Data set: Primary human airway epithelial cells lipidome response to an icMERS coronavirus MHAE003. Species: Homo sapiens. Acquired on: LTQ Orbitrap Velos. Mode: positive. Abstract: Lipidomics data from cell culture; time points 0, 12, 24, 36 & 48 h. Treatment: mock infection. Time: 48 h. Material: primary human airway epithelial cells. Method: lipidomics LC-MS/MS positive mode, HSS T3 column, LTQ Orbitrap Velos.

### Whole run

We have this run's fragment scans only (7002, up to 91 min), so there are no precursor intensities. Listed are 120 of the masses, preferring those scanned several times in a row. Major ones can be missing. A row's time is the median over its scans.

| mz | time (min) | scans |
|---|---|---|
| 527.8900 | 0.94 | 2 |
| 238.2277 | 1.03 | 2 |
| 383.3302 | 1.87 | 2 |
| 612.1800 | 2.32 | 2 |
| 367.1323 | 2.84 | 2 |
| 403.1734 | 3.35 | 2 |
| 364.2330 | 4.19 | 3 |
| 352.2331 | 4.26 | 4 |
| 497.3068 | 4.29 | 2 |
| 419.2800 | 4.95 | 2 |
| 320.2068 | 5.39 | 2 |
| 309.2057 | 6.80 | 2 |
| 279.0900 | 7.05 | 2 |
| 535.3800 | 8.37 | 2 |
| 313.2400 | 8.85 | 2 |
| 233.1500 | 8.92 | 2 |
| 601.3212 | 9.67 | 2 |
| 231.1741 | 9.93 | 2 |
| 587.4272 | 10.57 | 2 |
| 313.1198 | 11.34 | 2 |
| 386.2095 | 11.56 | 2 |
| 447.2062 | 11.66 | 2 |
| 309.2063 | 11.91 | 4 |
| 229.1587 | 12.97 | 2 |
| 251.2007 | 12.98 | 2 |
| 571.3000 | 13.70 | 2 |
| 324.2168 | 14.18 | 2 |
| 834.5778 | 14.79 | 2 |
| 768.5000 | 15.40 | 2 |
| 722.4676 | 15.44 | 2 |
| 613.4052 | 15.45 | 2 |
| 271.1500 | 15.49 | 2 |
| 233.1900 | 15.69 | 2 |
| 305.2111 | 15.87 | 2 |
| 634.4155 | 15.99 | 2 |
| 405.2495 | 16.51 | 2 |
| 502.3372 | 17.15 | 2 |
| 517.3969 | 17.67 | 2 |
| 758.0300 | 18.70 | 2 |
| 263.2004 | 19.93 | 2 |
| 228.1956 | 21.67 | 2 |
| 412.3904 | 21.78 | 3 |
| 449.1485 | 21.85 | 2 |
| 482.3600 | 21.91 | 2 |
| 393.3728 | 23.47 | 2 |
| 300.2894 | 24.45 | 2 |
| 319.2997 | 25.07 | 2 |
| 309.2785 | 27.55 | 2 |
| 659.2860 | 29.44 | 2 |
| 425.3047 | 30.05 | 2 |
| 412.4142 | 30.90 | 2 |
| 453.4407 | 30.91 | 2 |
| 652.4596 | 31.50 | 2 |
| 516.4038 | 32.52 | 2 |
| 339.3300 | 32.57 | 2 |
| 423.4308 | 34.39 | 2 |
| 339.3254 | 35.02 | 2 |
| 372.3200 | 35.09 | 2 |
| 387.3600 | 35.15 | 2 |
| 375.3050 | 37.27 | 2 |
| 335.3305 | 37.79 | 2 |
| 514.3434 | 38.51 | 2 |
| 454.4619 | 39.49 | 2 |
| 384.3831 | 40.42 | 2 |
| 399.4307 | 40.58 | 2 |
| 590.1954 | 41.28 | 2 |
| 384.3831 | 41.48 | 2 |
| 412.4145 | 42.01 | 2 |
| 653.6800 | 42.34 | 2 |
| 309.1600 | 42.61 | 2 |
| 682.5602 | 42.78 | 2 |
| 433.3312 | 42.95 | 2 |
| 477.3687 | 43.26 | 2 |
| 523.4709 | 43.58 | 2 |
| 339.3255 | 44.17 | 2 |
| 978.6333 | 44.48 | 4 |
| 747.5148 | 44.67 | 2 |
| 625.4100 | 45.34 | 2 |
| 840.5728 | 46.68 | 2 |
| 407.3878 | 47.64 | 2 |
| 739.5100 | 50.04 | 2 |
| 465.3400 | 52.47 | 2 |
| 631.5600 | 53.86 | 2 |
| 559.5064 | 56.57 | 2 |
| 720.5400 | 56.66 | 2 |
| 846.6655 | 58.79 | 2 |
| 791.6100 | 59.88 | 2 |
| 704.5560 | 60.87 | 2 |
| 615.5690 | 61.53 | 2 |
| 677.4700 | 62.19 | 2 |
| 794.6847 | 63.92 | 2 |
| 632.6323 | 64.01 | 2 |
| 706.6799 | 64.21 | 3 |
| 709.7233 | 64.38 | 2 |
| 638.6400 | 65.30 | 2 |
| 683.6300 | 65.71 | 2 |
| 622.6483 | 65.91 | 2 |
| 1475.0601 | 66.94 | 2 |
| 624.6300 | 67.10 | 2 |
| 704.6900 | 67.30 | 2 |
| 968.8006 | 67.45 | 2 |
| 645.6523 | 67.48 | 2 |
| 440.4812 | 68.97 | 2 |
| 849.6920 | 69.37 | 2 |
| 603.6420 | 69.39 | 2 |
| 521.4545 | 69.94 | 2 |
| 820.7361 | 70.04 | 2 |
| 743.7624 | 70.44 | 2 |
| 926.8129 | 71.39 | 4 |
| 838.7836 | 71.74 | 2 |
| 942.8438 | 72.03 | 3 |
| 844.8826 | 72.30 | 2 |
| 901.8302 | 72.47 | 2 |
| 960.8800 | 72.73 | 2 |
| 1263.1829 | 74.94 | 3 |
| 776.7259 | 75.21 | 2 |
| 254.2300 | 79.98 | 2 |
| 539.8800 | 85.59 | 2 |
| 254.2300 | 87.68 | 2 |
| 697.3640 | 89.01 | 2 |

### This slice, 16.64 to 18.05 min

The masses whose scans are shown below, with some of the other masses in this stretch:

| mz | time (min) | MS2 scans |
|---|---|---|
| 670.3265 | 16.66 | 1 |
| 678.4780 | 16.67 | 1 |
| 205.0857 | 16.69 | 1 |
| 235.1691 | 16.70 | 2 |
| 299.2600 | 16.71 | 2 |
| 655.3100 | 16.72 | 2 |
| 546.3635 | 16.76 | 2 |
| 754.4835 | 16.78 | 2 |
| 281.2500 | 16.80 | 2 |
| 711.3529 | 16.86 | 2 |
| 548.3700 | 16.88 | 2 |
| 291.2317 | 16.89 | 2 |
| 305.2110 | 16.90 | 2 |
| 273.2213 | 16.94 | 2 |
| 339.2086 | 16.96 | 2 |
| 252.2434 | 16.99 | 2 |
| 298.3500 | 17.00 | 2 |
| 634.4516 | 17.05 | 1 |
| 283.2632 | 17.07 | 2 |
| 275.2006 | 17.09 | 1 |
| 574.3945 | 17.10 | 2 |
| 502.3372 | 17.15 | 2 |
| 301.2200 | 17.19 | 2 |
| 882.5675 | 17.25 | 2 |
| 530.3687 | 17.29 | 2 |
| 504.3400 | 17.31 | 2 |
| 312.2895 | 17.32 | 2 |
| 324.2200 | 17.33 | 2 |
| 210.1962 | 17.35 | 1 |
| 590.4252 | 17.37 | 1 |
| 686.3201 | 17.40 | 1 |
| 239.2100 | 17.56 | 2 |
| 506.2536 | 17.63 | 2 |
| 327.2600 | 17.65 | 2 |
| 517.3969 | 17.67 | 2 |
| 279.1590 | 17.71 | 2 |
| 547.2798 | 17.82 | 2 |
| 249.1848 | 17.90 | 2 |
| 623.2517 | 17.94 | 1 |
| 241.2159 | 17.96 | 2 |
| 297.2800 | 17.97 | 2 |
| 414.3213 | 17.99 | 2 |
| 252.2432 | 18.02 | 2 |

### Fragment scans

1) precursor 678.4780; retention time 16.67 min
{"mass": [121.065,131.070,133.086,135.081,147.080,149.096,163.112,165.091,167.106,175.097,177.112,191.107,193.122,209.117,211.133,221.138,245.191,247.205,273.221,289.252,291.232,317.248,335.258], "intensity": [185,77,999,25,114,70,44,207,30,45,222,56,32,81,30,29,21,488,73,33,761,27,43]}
[M+NH4]+ of C35H64O11; a weak lead is CCCCCCCCCc1ccc(OCCOCCOCCOCCOCCOCCOCCOCCOCCOCCO)cc1 or something close to it. Confidence 0.53.
Peaks:
- 335.258: C21H35O3+
- 291.232: C19H31O2+
- 273.221: C19H29O+
- 247.205: C17H27O+
- 209.117: C12H17O3+
- 191.107: C12H15O2+
- 177.112: C8H17O4+
- 175.097: C8H15O4+
- 165.091: C10H13O2+
- 163.112: C11H15O+
- 149.096: C10H13O+
- 147.080: C10H11O+
- 133.086: C6H13O3+
- 131.070: C6H11O3+
- 121.065: C8H9O+
Structure candidates for C35H64O11 [M+NH4]+, most likely first:
- CCCCCCCCCc1ccc(OCCOCCOCCOCCOCCOCCOCCOCCOCCOCCO)cc1 (34%)
- CC(C)CC(C)CC(C)c1ccc(OCCOCCOCCOCCOCCOCCOCCOCCOCCOCCO)cc1 (6%)
- CCC(C)CCC(CC)c1ccc(OCCOCCOCCOCCOCCOCCOCCOCCOCCOCCO)cc1 (6%)
- CCCCCCC(C)(C)c1ccc(OCCOCCOCCOCCOCCOCCOCCOCCOCCOCCO)cc1 (4%)
- CC(C)CCCCCCc1ccc(OCCOCCOCCOCCOCCOCCOCCOCCOCCOCCO)cc1 (3%)
- other (47%)

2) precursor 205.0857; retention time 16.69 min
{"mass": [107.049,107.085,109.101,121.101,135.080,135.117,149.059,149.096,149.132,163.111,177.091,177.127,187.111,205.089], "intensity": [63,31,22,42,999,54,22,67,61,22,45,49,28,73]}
Tentative composition C12H13O3+. Confidence 0.51.
Peaks:
- 177.091: C11H13O2+
- 149.096: C10H13O+
- 135.080: C9H11O+
- 121.101: C9H13+
- 107.049: C7H7O+

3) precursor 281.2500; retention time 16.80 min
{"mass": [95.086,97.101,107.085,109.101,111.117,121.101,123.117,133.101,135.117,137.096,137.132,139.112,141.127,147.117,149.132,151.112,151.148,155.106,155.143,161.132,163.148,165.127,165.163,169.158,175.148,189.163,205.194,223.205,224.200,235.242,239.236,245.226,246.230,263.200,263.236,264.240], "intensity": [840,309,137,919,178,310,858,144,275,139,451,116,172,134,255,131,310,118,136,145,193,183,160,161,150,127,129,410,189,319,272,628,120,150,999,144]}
No confident formula. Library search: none.

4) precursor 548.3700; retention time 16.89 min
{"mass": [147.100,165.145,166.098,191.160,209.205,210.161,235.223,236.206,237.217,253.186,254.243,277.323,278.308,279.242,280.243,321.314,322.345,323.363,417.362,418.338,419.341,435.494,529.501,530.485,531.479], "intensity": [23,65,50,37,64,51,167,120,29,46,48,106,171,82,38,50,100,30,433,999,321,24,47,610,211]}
Tentative composition C28H55NO7P+. This scan alone may not settle the call.

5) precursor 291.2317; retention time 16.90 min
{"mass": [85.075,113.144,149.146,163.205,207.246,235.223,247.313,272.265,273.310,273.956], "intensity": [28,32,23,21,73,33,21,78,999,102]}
Composition C19H31O2+; not identified further. This scan alone may not settle the call. Much of the strong signal is not assigned to this ion.

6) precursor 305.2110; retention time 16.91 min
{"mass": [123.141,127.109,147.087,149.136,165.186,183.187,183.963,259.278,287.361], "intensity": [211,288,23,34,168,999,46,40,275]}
Tentative composition C19H29O3+. This scan alone may not settle the call. Much of the strong signal is not assigned to this ion.

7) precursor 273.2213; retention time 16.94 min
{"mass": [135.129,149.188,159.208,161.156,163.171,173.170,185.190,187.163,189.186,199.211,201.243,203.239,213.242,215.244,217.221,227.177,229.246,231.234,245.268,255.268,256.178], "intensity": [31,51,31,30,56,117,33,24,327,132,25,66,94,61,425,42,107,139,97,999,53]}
Composition C19H29O+; not identified further. This scan alone may not settle the call. Much of the strong signal is not assigned to this ion.

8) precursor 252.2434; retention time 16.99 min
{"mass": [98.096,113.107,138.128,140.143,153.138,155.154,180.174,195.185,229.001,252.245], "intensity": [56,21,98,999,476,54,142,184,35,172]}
C15H30N3+; most likely C15H29N3 as [M+H]+. No structure assigned. Confidence 0.98.
Peaks:
- 252.245: C15H30N3+ (precursor)
- 195.185: C12H23N2+
- 180.174: C12H22N+
- 155.154: C9H19N2+
- 153.138: C9H17N2+
- 140.143: C9H18N+
- 138.128: C9H16N+
- 98.096: C6H12N+

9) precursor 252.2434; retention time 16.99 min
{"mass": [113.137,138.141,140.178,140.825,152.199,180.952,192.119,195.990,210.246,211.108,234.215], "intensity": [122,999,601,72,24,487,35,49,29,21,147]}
Composition C15H30N3+; not identified further. This scan alone may not settle the call. Much of the strong signal is not assigned to this ion.

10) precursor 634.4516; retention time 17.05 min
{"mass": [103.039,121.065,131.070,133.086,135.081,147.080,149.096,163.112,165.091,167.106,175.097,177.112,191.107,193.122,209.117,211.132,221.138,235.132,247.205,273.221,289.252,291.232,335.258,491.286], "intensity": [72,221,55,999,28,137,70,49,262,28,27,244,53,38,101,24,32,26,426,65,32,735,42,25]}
Tentatively Nonoxynol-9, CCCCCCCCCc1ccc(OCCOCCOCCOCCOCCOCCOCCOCCOCCO)cc1 (C33H60O10, [M+NH4]+). Confidence 0.66. Likely class: Phenol ethers.
Peaks:
- 335.258: C21H35O3+
- 291.232: C19H31O2+
- 273.221: C19H29O+
- 247.205: C17H27O+
- 209.117: C12H17O3+
- 191.107: C12H15O2+
- 177.112: C8H17O4+
- 165.091: C10H13O2+
- 163.112: C11H15O+
- 149.096: C10H13O+
- 147.080: C10H11O+
- 133.086: C6H13O3+
- 131.070: C6H11O3+
- 121.065: C8H9O+
- 103.039: C4H7O3+
Structure candidates for C33H60O10 [M+NH4]+, most likely first:
- Nonoxynol-9, CCCCCCCCCc1ccc(OCCOCCOCCOCCOCCOCCOCCOCCOCCO)cc1 (66%)
- CCC(C)CC(C)(CC)c1ccc(OCCOCCOCCOCCOCCOCCOCCOCCOCCO)cc1 (6%)
- CCC(C)CCC(CC)c1ccc(OCCOCCOCCOCCOCCOCCOCCOCCOCCO)cc1 (5%)
- CCCCCCC(C)(C)c1ccc(OCCOCCOCCOCCOCCOCCOCCOCCOCCO)cc1 (4%)
- other (19%)

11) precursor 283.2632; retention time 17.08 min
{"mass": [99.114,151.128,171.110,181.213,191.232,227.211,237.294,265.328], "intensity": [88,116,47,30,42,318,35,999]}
Composition C18H35O2+; not identified further. This scan alone may not settle the call. Much of the strong signal is not assigned to this ion.

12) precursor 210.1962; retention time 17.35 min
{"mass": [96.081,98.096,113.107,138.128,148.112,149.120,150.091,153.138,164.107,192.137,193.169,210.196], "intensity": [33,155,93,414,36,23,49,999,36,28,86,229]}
C12H24N3+; most likely C12H23N3 as [M+H]+. No structure assigned. Confidence 0.85.
Peaks:
- 210.196: C12H24N3+ (precursor)
- 193.169: C12H21N2+
- 153.138: C9H17N2+
- 138.128: C9H16N+
- 113.107: C6H13N2+
- 98.096: C6H12N+

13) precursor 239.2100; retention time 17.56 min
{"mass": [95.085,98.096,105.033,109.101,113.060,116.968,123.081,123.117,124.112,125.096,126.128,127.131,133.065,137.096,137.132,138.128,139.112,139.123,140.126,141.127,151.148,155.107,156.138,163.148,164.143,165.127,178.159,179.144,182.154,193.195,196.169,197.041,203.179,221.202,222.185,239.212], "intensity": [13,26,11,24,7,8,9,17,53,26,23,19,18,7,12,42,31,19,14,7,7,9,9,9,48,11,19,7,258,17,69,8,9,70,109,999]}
Composition C14H27N2O+; not identified further. Confidence 0.95.
Peaks:
- 239.212: C14H27N2O+ (precursor)
- 222.185: C14H24NO+
- 221.202: C14H25N2+
- 196.169: C12H22NO+
- 182.154: C11H20NO+
- 178.159: C12H20N+
- 165.127: C11H17O+
- 164.143: C11H18N+
- 139.123: C8H15N2+
- 139.112: C9H15O+
- 138.128: C9H16N+
- 137.132: C10H17+
- 126.128: C8H16N+
- 125.096: C8H13O+
- 124.112: C8H14N+
- 123.117: C9H15+
- 109.101: C8H13+
- 105.033: C7H5O+
- 98.096: C6H12N+
- 95.085: C7H11+

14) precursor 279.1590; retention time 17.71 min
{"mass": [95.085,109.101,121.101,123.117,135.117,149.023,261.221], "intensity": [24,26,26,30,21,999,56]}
[M+H]+ of C16H22O4. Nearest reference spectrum Dibutyl phthalate, CCCCOC(=O)c1ccccc1C(=O)OCCCC; the fit is partial, so an isomer is as likely.
Peaks:
- 149.023: C8H5O3+
- 135.117: C10H15+
- 123.117: C9H15+
- 121.101: C9H13+
- 109.101: C8H13+
- 95.085: C7H11+

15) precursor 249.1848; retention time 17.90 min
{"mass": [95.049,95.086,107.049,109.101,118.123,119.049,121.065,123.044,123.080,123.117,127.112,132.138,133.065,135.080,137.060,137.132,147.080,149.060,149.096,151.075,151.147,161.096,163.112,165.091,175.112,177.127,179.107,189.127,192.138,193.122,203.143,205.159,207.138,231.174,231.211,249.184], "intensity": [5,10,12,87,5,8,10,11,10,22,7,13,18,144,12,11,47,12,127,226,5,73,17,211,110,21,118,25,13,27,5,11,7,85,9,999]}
C16H25O2+; most likely C16H24O2 as [M+H]+. No structure assigned. Confidence 0.96.
Peaks:
- 249.184: C16H25O2+ (precursor)
- 231.174: C16H23O+
- 205.159: C14H21O+
- 193.122: C12H17O2+
- 189.127: C13H17O+
- 179.107: C11H15O2+
- 177.127: C12H17O+
- 175.112: C12H15O+
- 165.091: C10H13O2+
- 163.112: C11H15O+
- 161.096: C11H13O+
- 151.075: C9H11O2+
- 149.096: C10H13O+
- 149.060: C9H9O2+
- 147.080: C10H11O+
- 137.132: C10H17+
- 137.060: C8H9O2+
- 135.080: C9H11O+
- 133.065: C9H9O+
- 123.117: C9H15+
- 123.080: C8H11O+
- 123.044: C7H7O2+
- 121.065: C8H9O+
- 109.101: C8H13+
- 107.049: C7H7O+
- 95.086: C7H11+

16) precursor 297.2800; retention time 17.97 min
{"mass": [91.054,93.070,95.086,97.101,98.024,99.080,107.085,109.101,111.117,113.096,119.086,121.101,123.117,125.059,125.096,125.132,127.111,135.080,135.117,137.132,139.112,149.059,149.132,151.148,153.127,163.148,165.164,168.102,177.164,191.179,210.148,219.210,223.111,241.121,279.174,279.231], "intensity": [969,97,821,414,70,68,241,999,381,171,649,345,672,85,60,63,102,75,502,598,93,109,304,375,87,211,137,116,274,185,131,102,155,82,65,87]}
Level 4: C19H36O2 | [M+H]+.
Peaks:
- 219.210: C16H27+
- 165.164: C12H21+
- 163.148: C12H19+
- 153.127: C10H17O+
- 151.148: C11H19+
- 149.132: C11H17+
- 139.112: C9H15O+
- 137.132: C10H17+
- 135.117: C10H15+
- 127.111: C8H15O+
- 125.132: C9H17+
- 125.096: C8H13O+
- 123.117: C9H15+
- 121.101: C9H13+
- 119.086: C9H11+
- 113.096: C7H13O+
- 111.117: C8H15+
- 109.101: C8H13+
- 107.085: C8H11+
- 99.080: C6H11O+
- 97.101: C7H13+
- 95.086: C7H11+
- 93.070: C7H9+
- 91.054: C7H7+

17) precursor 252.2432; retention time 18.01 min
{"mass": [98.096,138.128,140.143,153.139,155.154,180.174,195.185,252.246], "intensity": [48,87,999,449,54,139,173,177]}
C15H30N3+; most likely C15H29N3 as [M+H]+. No structure assigned. Confidence 0.98.
Peaks:
- 252.246: C15H30N3+ (precursor)
- 195.185: C12H23N2+
- 180.174: C12H22N+
- 155.154: C9H19N2+
- 153.139: C9H17N2+
- 140.143: C9H18N+
- 138.128: C9H16N+
- 98.096: C6H12N+

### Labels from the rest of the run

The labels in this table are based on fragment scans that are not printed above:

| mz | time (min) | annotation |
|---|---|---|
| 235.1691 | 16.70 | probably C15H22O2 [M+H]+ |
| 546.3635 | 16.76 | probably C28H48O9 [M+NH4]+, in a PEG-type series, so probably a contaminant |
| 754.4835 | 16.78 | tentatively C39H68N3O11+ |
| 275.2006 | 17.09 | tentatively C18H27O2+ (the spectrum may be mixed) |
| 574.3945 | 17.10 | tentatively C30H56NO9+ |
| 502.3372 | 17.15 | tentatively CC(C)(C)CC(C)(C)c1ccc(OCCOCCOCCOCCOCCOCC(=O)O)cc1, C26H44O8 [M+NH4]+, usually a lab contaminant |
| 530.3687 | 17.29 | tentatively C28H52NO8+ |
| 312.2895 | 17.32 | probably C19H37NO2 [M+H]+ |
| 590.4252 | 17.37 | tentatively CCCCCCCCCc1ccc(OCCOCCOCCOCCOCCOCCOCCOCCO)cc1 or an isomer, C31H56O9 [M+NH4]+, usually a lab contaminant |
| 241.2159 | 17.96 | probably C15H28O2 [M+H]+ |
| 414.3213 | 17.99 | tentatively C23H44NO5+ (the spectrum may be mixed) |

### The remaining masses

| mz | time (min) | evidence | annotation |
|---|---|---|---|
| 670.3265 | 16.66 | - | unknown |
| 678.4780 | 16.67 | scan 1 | tentatively CCCCCCCCCc1ccc(OCCOCCOCCOCCOCCOCCOCCOCCOCCOCCO)cc1 or an isomer, C35H64O11 [M+NH4]+, usually a lab contaminant |
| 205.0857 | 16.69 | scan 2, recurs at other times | tentatively C12H13O3+ (perhaps background, or a peak's tail) |
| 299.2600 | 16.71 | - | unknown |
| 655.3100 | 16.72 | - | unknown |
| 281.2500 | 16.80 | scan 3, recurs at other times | unknown (perhaps background, or a peak's tail) |
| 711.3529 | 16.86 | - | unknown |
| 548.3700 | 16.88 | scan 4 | tentatively C28H55NO7P+ |
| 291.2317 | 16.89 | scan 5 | probably C19H31O2+ (the spectrum may be mixed) |
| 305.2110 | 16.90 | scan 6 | tentatively C19H29O3+ (the spectrum may be mixed) |
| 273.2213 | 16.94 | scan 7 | probably C19H29O+ (the spectrum may be mixed) |
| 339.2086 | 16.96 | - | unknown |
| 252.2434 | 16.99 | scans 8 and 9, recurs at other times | probably C15H29N3 [M+H]+ (perhaps background, or a peak's tail) |
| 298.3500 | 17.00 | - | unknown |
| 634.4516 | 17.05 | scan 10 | tentatively Nonoxynol-9, C33H60O10 [M+NH4]+, usually a lab contaminant |
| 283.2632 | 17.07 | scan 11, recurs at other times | probably C18H35O2+ (the spectrum may be mixed) (perhaps background, or a peak's tail) |
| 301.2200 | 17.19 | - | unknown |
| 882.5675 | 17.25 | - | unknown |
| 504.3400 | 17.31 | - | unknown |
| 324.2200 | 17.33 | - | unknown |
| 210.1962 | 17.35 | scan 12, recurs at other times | probably C12H23N3 [M+H]+ (perhaps background, or a peak's tail) |
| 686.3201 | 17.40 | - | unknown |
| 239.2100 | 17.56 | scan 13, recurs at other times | C14H27N2O+ (perhaps background, or a peak's tail) |
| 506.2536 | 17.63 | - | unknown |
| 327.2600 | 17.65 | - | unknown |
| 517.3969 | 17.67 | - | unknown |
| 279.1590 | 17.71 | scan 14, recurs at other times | tentatively Dibutyl phthalate or an isomer, C16H22O4 [M+H]+, usually a lab contaminant (perhaps background, or a peak's tail) |
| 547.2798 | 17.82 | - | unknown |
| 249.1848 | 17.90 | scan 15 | probably C16H24O2 [M+H]+ |
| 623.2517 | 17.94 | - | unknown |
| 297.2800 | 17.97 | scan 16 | probably C19H36O2 [M+H]+ |
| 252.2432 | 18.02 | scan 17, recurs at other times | probably C15H29N3 [M+H]+ (perhaps background, or a peak's tail) |